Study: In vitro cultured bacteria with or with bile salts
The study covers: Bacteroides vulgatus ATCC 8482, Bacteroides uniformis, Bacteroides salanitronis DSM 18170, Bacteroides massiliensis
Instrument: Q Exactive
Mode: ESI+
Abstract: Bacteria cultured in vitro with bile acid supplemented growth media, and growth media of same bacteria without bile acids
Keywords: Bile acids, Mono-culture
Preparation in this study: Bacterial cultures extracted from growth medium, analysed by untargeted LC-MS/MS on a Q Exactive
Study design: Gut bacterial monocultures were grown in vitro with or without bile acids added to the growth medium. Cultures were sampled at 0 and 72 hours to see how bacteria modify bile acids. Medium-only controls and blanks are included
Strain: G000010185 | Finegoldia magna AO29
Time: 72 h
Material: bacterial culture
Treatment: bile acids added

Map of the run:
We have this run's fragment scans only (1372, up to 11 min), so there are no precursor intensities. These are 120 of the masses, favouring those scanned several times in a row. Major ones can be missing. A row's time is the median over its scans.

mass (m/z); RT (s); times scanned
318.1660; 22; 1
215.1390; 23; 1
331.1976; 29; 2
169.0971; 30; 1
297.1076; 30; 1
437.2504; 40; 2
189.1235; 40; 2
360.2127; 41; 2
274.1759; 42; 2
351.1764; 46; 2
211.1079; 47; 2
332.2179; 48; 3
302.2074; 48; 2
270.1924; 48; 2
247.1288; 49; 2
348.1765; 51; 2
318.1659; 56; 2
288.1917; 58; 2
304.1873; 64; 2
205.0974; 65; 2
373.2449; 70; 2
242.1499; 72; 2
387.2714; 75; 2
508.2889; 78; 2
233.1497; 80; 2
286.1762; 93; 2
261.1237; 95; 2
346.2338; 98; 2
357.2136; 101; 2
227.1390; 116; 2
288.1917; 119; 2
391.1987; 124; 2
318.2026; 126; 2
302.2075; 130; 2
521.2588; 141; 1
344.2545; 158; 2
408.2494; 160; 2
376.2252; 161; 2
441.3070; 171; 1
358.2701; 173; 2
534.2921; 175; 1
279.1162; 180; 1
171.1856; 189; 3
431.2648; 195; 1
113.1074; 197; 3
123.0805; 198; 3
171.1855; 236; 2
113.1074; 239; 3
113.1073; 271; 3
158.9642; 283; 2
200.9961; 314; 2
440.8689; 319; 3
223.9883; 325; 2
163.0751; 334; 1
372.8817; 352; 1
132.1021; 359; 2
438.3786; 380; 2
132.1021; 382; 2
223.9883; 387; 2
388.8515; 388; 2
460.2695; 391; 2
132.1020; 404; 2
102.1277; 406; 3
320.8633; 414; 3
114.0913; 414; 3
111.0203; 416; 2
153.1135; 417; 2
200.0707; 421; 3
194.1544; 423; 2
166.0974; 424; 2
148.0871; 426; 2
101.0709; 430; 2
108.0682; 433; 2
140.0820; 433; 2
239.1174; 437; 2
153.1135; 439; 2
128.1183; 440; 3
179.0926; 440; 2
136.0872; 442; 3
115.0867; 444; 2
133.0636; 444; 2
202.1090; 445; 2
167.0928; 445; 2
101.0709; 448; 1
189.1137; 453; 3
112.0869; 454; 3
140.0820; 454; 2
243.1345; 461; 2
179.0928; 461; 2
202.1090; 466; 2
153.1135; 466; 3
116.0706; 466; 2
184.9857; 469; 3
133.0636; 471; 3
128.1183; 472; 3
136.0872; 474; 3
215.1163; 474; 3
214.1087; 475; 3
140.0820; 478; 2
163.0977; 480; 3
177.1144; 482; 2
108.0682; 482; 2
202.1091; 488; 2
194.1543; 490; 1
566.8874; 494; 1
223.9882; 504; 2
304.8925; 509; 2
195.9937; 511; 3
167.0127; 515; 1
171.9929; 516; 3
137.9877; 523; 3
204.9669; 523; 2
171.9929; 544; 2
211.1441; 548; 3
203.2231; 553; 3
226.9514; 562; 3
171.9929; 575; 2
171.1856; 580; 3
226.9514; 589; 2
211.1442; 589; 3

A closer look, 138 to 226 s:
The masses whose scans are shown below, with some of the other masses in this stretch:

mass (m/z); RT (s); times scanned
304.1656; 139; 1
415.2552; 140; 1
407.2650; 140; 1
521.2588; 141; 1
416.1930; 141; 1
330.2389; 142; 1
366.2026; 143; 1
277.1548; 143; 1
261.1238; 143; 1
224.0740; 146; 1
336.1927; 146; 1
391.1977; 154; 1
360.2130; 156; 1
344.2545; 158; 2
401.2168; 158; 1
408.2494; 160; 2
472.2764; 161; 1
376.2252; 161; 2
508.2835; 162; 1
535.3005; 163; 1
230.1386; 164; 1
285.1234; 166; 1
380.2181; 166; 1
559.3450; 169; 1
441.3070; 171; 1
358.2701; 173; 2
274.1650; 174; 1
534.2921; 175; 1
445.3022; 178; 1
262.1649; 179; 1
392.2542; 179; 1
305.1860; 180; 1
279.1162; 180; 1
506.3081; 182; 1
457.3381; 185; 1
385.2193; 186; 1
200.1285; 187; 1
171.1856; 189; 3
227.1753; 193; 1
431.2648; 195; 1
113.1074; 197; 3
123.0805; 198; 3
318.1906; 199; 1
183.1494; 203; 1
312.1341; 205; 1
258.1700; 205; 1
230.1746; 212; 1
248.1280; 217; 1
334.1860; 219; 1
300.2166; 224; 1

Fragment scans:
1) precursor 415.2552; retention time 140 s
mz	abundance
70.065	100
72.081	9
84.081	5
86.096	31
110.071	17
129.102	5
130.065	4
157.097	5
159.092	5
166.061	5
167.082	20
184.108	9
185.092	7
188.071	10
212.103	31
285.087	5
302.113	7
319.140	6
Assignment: Low-mass fragments fit 167.082 C8H11N2O2+, 159.092 C10H11N2+, 157.097 C7H13N2O2+, 129.102 C6H13N2O+, 110.071 C5H8N3+, 86.096 C5H12N+, 72.081 C4H10N+, 70.065 C4H8N+. Commonly read as 110.071 (histidine immonium), 86.096 (leucine or isoleucine immonium), 70.065 (proline immonium), though other structures fit. Tentative formulas, best first: C19H35N4O6+, score 0.24. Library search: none.

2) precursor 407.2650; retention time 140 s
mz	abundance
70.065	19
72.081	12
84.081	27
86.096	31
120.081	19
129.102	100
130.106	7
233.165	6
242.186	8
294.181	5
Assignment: C21H35N4O4+; most likely C21H34N4O4 as [M+H]+. No structure assigned. Likely class: Polypeptides.
Structure candidates for C21H34N4O4 [M+H]+, most likely first:
  0.17 Lys-Leu-Phe, CC(C)CC(NC(=O)C(N)CCCCN)C(=O)NC(Cc1ccccc1)C(=O)O
  0.12 Lys-Ile-Phe, CCC(C)C(NC(=O)C(N)CCCCN)C(=O)NC(Cc1ccccc1)C(=O)O
  0.05 Leu-Lys-Phe, CC(C)CC(N)C(=O)NC(CCCCN)C(=O)NC(Cc1ccccc1)C(=O)O
  0.66 other
Annotated peaks:
  70.065 C4H8N+
  72.081 C4H10N+
  84.081 C5H10N+
  86.096 C5H12N+
  120.081 C8H10N+
  129.102 C6H13N2O+
  233.165 C14H21N2O+ loss of C7H14N2O3
  242.186 C12H24N3O2+ loss of C9H11NO2
  294.181 C15H24N3O3+ loss of C6H11NO

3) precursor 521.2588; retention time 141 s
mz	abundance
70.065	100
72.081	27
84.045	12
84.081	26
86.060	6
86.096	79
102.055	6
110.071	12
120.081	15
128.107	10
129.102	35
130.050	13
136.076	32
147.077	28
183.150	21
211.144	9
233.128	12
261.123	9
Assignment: C25H37N4O8+; most likely C25H36N4O8 as [M+H]+. No structure assigned. Likely class: Polypeptides.
Structure candidates for C25H36N4O8 [M+H]+, most likely first:
  0.15 CCC(C)C(NC(=O)C1CCCN1C(=O)C(N)Cc1ccc(O)cc1)C(=O)NC(CCC(=O)O)C(=O)O (in silico)
  0.05 CC(C)CC(NC(=O)C1CCCN1C(=O)C(N)Cc1ccc(O)cc1)C(=O)NC(CCC(=O)O)C(=O)O (in silico)
  0.80 other
Annotated peaks:
  70.065 C4H8N+
  72.081 C4H10N+
  84.045 C4H6NO+
  84.081 C5H10N+
  86.060 C4H8NO+
  86.096 C5H12N+
  102.055 C4H8NO2+
  110.071 C5H8N3+
  120.081 C8H10N+
  128.107 C7H14NO+
  129.102 C6H13N2O+
  130.050 C5H8NO3+
  136.076 C8H10NO+
  147.077 C5H11N2O3+
  183.150 C10H19N2O+
  211.144 C11H19N2O2+
  233.128 C13H17N2O2+
  261.123 C14H17N2O3+

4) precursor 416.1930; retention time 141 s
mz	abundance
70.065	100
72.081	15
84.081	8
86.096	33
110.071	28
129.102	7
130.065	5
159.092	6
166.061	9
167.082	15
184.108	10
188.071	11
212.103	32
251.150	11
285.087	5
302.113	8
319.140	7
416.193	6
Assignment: [M+H]+ of C20H25N5O5; a weak lead is NC(=O)CC(NC(=O)C1CCCN1)C(=O)NC(Cc1c[nH]c2ccccc12)C(=O)O or something close to it. Likely class: Carboxylic acids and derivatives.
Annotated peaks:
  70.065 C4H8N+
  72.081 C4H10N+
  84.081 C5H10N+
  86.096 C5H12N+
  110.071 C5H8N3+
  129.102 C6H13N2O+
  130.065 C9H8N+
  159.092 C10H11N2+
  166.061 C7H8N3O2+
  167.082 C8H11N2O2+
  184.108 C8H14N3O2+
  188.071 C11H10NO2+
  212.103 C9H14N3O3+
  251.150 C12H19N4O2+ loss of C8H7NO3
  285.087 C15H13N2O4+ loss of C5H13N3O
  302.113 C15H16N3O4+ loss of C5H10N2O
  319.140 C15H19N4O4+ loss of C5H7NO
  416.193 precursor

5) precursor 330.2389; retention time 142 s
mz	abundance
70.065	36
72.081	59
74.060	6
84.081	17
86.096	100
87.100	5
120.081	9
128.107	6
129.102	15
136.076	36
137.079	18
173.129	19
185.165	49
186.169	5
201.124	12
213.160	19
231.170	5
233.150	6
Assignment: C16H32N3O4+; most likely C16H31N3O4 as [M+H]+. No structure assigned.
Structure candidates for C16H31N3O4 [M+H]+, most likely first:
  0.11 Leu-Val-Val, CC(C)CC(N)C(=O)NC(C(=O)NC(C(=O)O)C(C)C)C(C)C
  0.05 Ile-Val-Val, CCC(C)C(N)C(=O)NC(C(=O)NC(C(=O)O)C(C)C)C(C)C
  0.05 Val-Ile-Val, CCC(C)C(NC(=O)C(N)C(C)C)C(=O)NC(C(=O)O)C(C)C
  0.03 Val-Leu-Val, CC(C)CC(NC(=O)C(N)C(C)C)C(=O)NC(C(=O)O)C(C)C
  0.76 other
Annotated peaks:
  70.065 C4H8N+
  72.081 C4H10N+
  74.060 C3H8NO+
  84.081 C5H10N+
  86.096 C5H12N+
  120.081 C8H10N+
  128.107 C7H14NO+
  129.102 C6H13N2O+
  136.076 C8H10NO+
  173.129 C8H17N2O2+ loss of C8H15NO2
  185.165 C10H21N2O+ loss of C6H11NO3
  201.124 C9H17N2O3+ loss of C7H15NO
  213.160 C11H21N2O2+ loss of C5H11NO2
  231.170 C11H23N2O3+ loss of C5H9NO
  233.150 C10H21N2O4+ loss of C6H11N

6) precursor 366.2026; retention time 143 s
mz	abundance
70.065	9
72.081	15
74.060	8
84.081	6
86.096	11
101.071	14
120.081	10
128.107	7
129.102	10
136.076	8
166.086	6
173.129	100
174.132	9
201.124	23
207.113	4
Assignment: [M+H]+ of C18H27N3O5; a weak lead is Thr-Val-Phe, CC(C)C(NC(=O)C(N)C(C)O)C(=O)NC(Cc1ccccc1)C(=O)O or something close to it. Likely class: Polypeptides.
Annotated peaks:
  70.065 C4H8N+
  72.081 C4H10N+
  74.060 C3H8NO+
  84.081 C5H10N+
  86.096 C5H12N+
  101.071 C4H9N2O+
  120.081 C8H10N+
  128.107 C7H14NO+
  129.102 C6H13N2O+
  136.076 C8H10NO+
  166.086 C9H12NO2+
  173.129 C8H17N2O2+ loss of C10H11NO3
  201.124 C9H17N2O3+ loss of C9H11NO2
  207.113 C11H15N2O2+ loss of C7H13NO3

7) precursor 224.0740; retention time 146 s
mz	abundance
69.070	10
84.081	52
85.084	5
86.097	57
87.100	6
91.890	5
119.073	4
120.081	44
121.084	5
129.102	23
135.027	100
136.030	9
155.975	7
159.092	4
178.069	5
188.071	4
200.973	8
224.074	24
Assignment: C11H14NO2S+; most likely C11H13NO2S as [M+H]+. No structure assigned. Likely class: Carboxylic acids and derivatives.
Structure candidates for C11H13NO2S [M+H]+, most likely first:
  0.21 2-(4-methylphenyl)-1,3-thiazolidine-4-carboxylic acid, Cc1ccc(C2NC(C(=O)O)CS2)cc1
  0.14 2-benzyl-1,3-thiazolidine-4-carboxylic acid, O=C(O)C1CSC(Cc2ccccc2)N1
  0.65 other
Annotated peaks:
  69.070 C5H9+ loss of C6H5NO2S
  84.081 C5H10N+ loss of C6H4O2S
  120.081 C8H10N+ loss of C3H4O2S
  135.027 C8H7S+ loss of C3H7NO2
  178.069 C10H12NS+ loss of CH2O2
  188.071 C11H10NO2+
  224.074 precursor

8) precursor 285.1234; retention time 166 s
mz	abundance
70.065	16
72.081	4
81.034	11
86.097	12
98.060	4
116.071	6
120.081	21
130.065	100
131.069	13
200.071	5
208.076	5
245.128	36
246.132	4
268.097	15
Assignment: C16H17N2O3+; most likely C16H16N2O3 as [M+H]+. No structure assigned.
Annotated peaks:
  70.065 C4H8N+
  72.081 C4H10N+
  81.034 C5H5O+
  98.060 C5H8NO+ loss of C11H9NO2
  116.071 C5H10NO2+ loss of C11H7NO
  120.081 C8H10N+ loss of C8H7NO3
  130.065 C9H8N+ loss of C7H9NO3
  200.071 C12H10NO2+ loss of C4H7NO
  208.076 C14H10NO+ loss of C2H7NO2
  268.097 C16H14NO3+ loss of NH3

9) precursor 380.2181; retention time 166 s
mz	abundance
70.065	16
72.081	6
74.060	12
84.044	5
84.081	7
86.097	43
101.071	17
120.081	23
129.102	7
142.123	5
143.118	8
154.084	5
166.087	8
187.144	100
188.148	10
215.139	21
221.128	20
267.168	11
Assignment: C19H30N3O5+; most likely C19H29N3O5 as [M+H]+. No structure assigned. Likely class: Polypeptides.
Structure candidates for C19H29N3O5 [M+H]+, most likely first:
  0.44 Thr-Ile-Phe, CCC(C)C(NC(=O)C(N)C(C)O)C(=O)NC(Cc1ccccc1)C(=O)O
  0.07 Thr-Leu-Phe, CC(C)CC(NC(=O)C(N)C(C)O)C(=O)NC(Cc1ccccc1)C(=O)O
  0.49 other
Annotated peaks:
  70.065 C4H8N+
  72.081 C4H10N+
  74.060 C3H8NO+
  84.044 C4H6NO+
  84.081 C5H10N+
  86.097 C5H12N+
  101.071 C4H9N2O+
  120.081 C8H10N+
  129.102 C6H13N2O+
  142.123 C8H16NO+
  143.118 C7H15N2O+
  166.087 C9H12NO2+
  187.144 C9H19N2O2+ loss of C10H11NO3
  215.139 C10H19N2O3+ loss of C9H11NO2
  221.128 C12H17N2O2+ loss of C7H13NO3

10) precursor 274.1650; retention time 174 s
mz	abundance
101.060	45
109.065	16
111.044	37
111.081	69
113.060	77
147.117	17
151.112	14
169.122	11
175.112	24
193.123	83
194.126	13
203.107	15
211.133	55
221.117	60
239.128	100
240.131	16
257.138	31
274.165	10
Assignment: The ion is C13H24NO5+.
Annotated peaks:
  101.060 C5H9O2+ loss of C8H15NO3
  109.065 C7H9O+ loss of C6H15NO4
  111.044 C6H7O2+ loss of C7H17NO3
  111.081 C7H11O+ loss of C6H13NO4
  113.060 C6H9O2+ loss of C7H15NO3
  147.117 C11H15+
  151.112 C10H15O+ loss of C3H9NO4
  169.122 C10H17O2+ loss of C3H7NO3
  175.112 C12H15O+
  193.123 C12H17O2+
  203.107 C13H15O2+
  211.133 C12H19O3+ loss of CH5NO2
  221.117 C13H17O3+ loss of 2 H2O + NH3
  239.128 C13H19O4+ loss of H2O + NH3
  257.138 C13H21O5+ loss of NH3
  274.165 precursor

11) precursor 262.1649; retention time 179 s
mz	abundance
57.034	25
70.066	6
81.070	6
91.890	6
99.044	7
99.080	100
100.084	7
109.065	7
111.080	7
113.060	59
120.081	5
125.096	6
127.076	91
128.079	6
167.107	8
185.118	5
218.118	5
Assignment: C12H24NO5+; most likely C12H20O5 as [M+NH4]+. No structure assigned.
Annotated peaks:
  57.034 C3H5O+
  81.070 C6H9+ loss of C6H15NO5
  99.044 C5H7O2+ loss of C7H17NO3
  99.080 C6H11O+ loss of C6H13NO4
  109.065 C7H9O+
  111.080 C7H11O+ loss of C5H13NO4
  113.060 C6H9O2+ loss of C6H15NO3
  125.096 C8H13O+ loss of C4H11NO4
  127.076 C7H11O2+ loss of C5H13NO3
  167.107 C10H15O2+
  185.118 C10H17O3+ loss of C2H7NO2

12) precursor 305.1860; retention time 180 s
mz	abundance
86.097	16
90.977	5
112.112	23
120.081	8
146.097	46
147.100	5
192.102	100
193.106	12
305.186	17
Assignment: C17H25N2O3+; most likely C17H24N2O3 as [M+H]+. No structure assigned. Likely class: Carboxylic acids and derivatives.
Annotated peaks:
  86.097 C5H12N+
  112.112 C7H14N+ loss of C10H11NO3
  120.081 C8H10N+ loss of C9H15NO3
  146.097 C10H12N+ loss of C7H13NO3
  192.102 C11H14NO2+ loss of C6H11NO
  305.186 precursor

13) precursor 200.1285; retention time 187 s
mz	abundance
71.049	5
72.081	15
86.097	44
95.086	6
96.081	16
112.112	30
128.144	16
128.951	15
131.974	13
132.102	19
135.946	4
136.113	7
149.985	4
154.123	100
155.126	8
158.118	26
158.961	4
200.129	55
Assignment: C10H18NO3+; most likely C10H17NO3 as [M+H]+. No structure assigned.
Annotated peaks:
  71.049 C4H7O+ loss of C6H11NO2
  72.081 C4H10N+ loss of C6H8O3
  86.097 C5H12N+ loss of C5H6O3
  95.086 C7H11+ loss of C3H7NO3
  96.081 C6H10N+ loss of C4H8O3
  112.112 C7H14N+ loss of C3H4O3
  128.144 C8H18N+ loss of C2O3
  132.102 C6H14NO2+ loss of C4H4O
  136.113 C9H14N+ loss of CH2O2 + H2O
  154.123 C9H16NO+ loss of CH2O2
  158.118 C8H16NO2+ loss of C2H2O
  200.129 precursor

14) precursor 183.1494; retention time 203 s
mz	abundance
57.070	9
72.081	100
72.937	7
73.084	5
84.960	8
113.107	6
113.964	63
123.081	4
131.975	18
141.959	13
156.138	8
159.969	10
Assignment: C10H19N2O+; most likely C10H18N2O as [M+H]+. No structure assigned.
Annotated peaks:
  57.070 C4H9+ loss of C6H10N2O
  72.081 C4H10N+ loss of C6H9NO
  113.107 C6H13N2+ loss of C4H6O
  123.081 C8H11O+ loss of C2H8N2
  156.138 C9H18NO+ loss of HCN

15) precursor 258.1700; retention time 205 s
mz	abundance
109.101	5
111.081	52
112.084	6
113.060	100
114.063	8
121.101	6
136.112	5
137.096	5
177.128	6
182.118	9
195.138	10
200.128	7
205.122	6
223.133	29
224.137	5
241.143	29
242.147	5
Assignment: The ion is C13H24NO4+. Likely class: Lactones.
Annotated peaks:
  109.101 C8H13+ loss of C5H11NO4
  111.081 C7H11O+ loss of C6H13NO3
  113.060 C6H9O2+ loss of C7H15NO2
  121.101 C9H13+ loss of C4H11NO4
  137.096 C9H13O+ loss of C4H11NO3
  177.128 C12H17O+
  182.118 C10H16NO2+ loss of C3H8O2
  195.138 C12H19O2+ loss of CH5NO2
  200.128 C10H18NO3+ loss of C3H6O
  205.122 C13H17O2+ loss of 2 H2O + NH3
  223.133 C13H19O3+ loss of H2O + NH3
  241.143 C13H21O4+ loss of NH3

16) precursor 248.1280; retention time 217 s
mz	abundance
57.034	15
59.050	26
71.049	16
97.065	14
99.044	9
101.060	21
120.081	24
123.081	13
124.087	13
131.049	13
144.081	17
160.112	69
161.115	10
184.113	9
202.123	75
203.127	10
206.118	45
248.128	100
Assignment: C14H18NO3+; most likely C14H17NO3 as [M+H]+. No structure assigned. Likely class: Carboxylic acids and derivatives.
Structure candidates for C14H17NO3 [M+H]+, most likely first:
  0.16 2-(4-oxopent-2-en-2-ylamino)-3-phenylpropanoic acid, CC(=O)C=C(C)NC(Cc1ccccc1)C(=O)O
  0.84 other
Annotated peaks:
  57.034 C3H5O+ loss of C11H13NO2
  59.050 C3H7O+ loss of C11H11NO2
  71.049 C4H7O+ loss of C10H11NO2
  97.065 C6H9O+ loss of C8H9NO2
  99.044 C5H7O2+ loss of C9H11NO
  101.060 C5H9O2+ loss of C9H9NO
  120.081 C8H10N+ loss of C6H8O3
  123.081 C8H11O+ loss of C6H7NO2
  131.049 C9H7O+ loss of C5H11NO2
  144.081 C10H10N+ loss of C4H8O3
  160.112 C11H14N+ loss of C3H4O3
  184.113 C13H14N+ loss of CH2O2 + H2O
  202.123 C13H16NO+ loss of CH2O2
  206.118 C12H16NO2+ loss of C2H2O
  248.128 precursor

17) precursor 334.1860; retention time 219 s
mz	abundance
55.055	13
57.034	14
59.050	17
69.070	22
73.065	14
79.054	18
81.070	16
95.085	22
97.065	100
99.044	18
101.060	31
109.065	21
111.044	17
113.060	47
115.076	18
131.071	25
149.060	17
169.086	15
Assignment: The ion is C15H28NO7+.
Annotated peaks:
  55.055 C4H7+
  57.034 C3H5O+
  59.050 C3H7O+
  69.070 C5H9+
  73.065 C4H9O+
  79.054 C6H7+
  81.070 C6H9+
  95.085 C7H11+
  97.065 C6H9O+
  99.044 C5H7O2+
  101.060 C5H9O2+
  109.065 C7H9O+
  111.044 C6H7O2+
  113.060 C6H9O2+
  115.076 C6H11O2+
  131.071 C6H11O3+
  149.060 C9H9O2+
  169.086 C9H13O3+ loss of C6H15NO4

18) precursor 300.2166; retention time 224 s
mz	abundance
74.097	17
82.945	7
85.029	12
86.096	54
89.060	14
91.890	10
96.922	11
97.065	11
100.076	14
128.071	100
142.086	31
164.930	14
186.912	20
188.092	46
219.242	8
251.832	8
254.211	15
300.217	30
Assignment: The ion is C16H30NO4+.
Annotated peaks:
  74.097 C4H12N+
  85.029 C4H5O2+
  86.096 C5H12N+
  97.065 C6H9O+
  100.076 C5H10NO+
  128.071 C6H10NO2+ loss of C10H20O2
  142.086 C7H12NO2+ loss of C9H18O2
  188.092 C8H14NO4+ loss of C8H16
  254.211 C15H28NO2+ loss of CH2O2
  300.217 precursor

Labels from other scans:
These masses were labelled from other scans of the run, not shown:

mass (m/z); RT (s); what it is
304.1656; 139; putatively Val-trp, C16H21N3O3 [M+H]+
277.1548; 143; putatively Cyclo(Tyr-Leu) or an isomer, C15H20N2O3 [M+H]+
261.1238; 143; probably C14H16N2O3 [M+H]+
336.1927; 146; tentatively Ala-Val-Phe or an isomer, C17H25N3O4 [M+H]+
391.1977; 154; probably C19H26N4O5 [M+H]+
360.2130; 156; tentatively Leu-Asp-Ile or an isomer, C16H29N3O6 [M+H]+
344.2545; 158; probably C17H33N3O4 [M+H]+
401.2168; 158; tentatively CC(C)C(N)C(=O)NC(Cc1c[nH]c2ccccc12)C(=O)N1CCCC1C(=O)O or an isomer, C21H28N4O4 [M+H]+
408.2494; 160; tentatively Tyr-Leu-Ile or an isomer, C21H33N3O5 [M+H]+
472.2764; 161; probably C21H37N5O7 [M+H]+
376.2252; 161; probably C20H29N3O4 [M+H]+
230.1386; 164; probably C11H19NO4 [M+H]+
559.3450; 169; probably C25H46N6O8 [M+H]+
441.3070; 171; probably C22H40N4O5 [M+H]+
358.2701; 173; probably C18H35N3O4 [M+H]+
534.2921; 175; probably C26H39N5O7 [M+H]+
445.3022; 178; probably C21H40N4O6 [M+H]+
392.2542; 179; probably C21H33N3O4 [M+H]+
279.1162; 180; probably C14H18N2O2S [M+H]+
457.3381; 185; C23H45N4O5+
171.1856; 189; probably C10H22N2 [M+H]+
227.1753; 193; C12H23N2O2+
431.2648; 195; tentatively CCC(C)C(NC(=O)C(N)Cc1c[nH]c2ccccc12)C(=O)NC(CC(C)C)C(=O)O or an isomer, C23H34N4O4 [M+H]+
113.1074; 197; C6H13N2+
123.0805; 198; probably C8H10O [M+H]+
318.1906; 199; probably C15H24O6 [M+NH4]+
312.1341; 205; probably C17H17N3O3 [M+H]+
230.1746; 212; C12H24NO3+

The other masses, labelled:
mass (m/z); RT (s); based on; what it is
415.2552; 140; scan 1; no label
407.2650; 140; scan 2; probably C21H34N4O4 [M+H]+
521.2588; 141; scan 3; probably C25H36N4O8 [M+H]+
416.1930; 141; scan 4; tentatively NC(=O)CC(NC(=O)C1CCCN1)C(=O)NC(Cc1c[nH]c2ccccc12)C(=O)O or an isomer, C20H25N5O5 [M+H]+
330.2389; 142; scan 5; probably C16H31N3O4 [M+H]+
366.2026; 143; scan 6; tentatively Thr-Val-Phe or an isomer, C18H27N3O5 [M+H]+
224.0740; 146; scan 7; probably C11H13NO2S [M+H]+
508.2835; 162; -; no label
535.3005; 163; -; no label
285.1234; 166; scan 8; probably C16H16N2O3 [M+H]+
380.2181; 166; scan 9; probably C19H29N3O5 [M+H]+
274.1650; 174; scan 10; C13H24NO5+
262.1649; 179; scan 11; probably C12H20O5 [M+NH4]+
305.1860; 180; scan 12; probably C17H24N2O3 [M+H]+
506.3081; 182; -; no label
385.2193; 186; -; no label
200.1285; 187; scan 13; probably C10H17NO3 [M+H]+
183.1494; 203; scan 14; probably C10H18N2O [M+H]+
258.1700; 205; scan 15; C13H24NO4+
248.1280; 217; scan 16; probably C14H17NO3 [M+H]+
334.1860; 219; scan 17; C15H28NO7+
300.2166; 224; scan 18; C16H30NO4+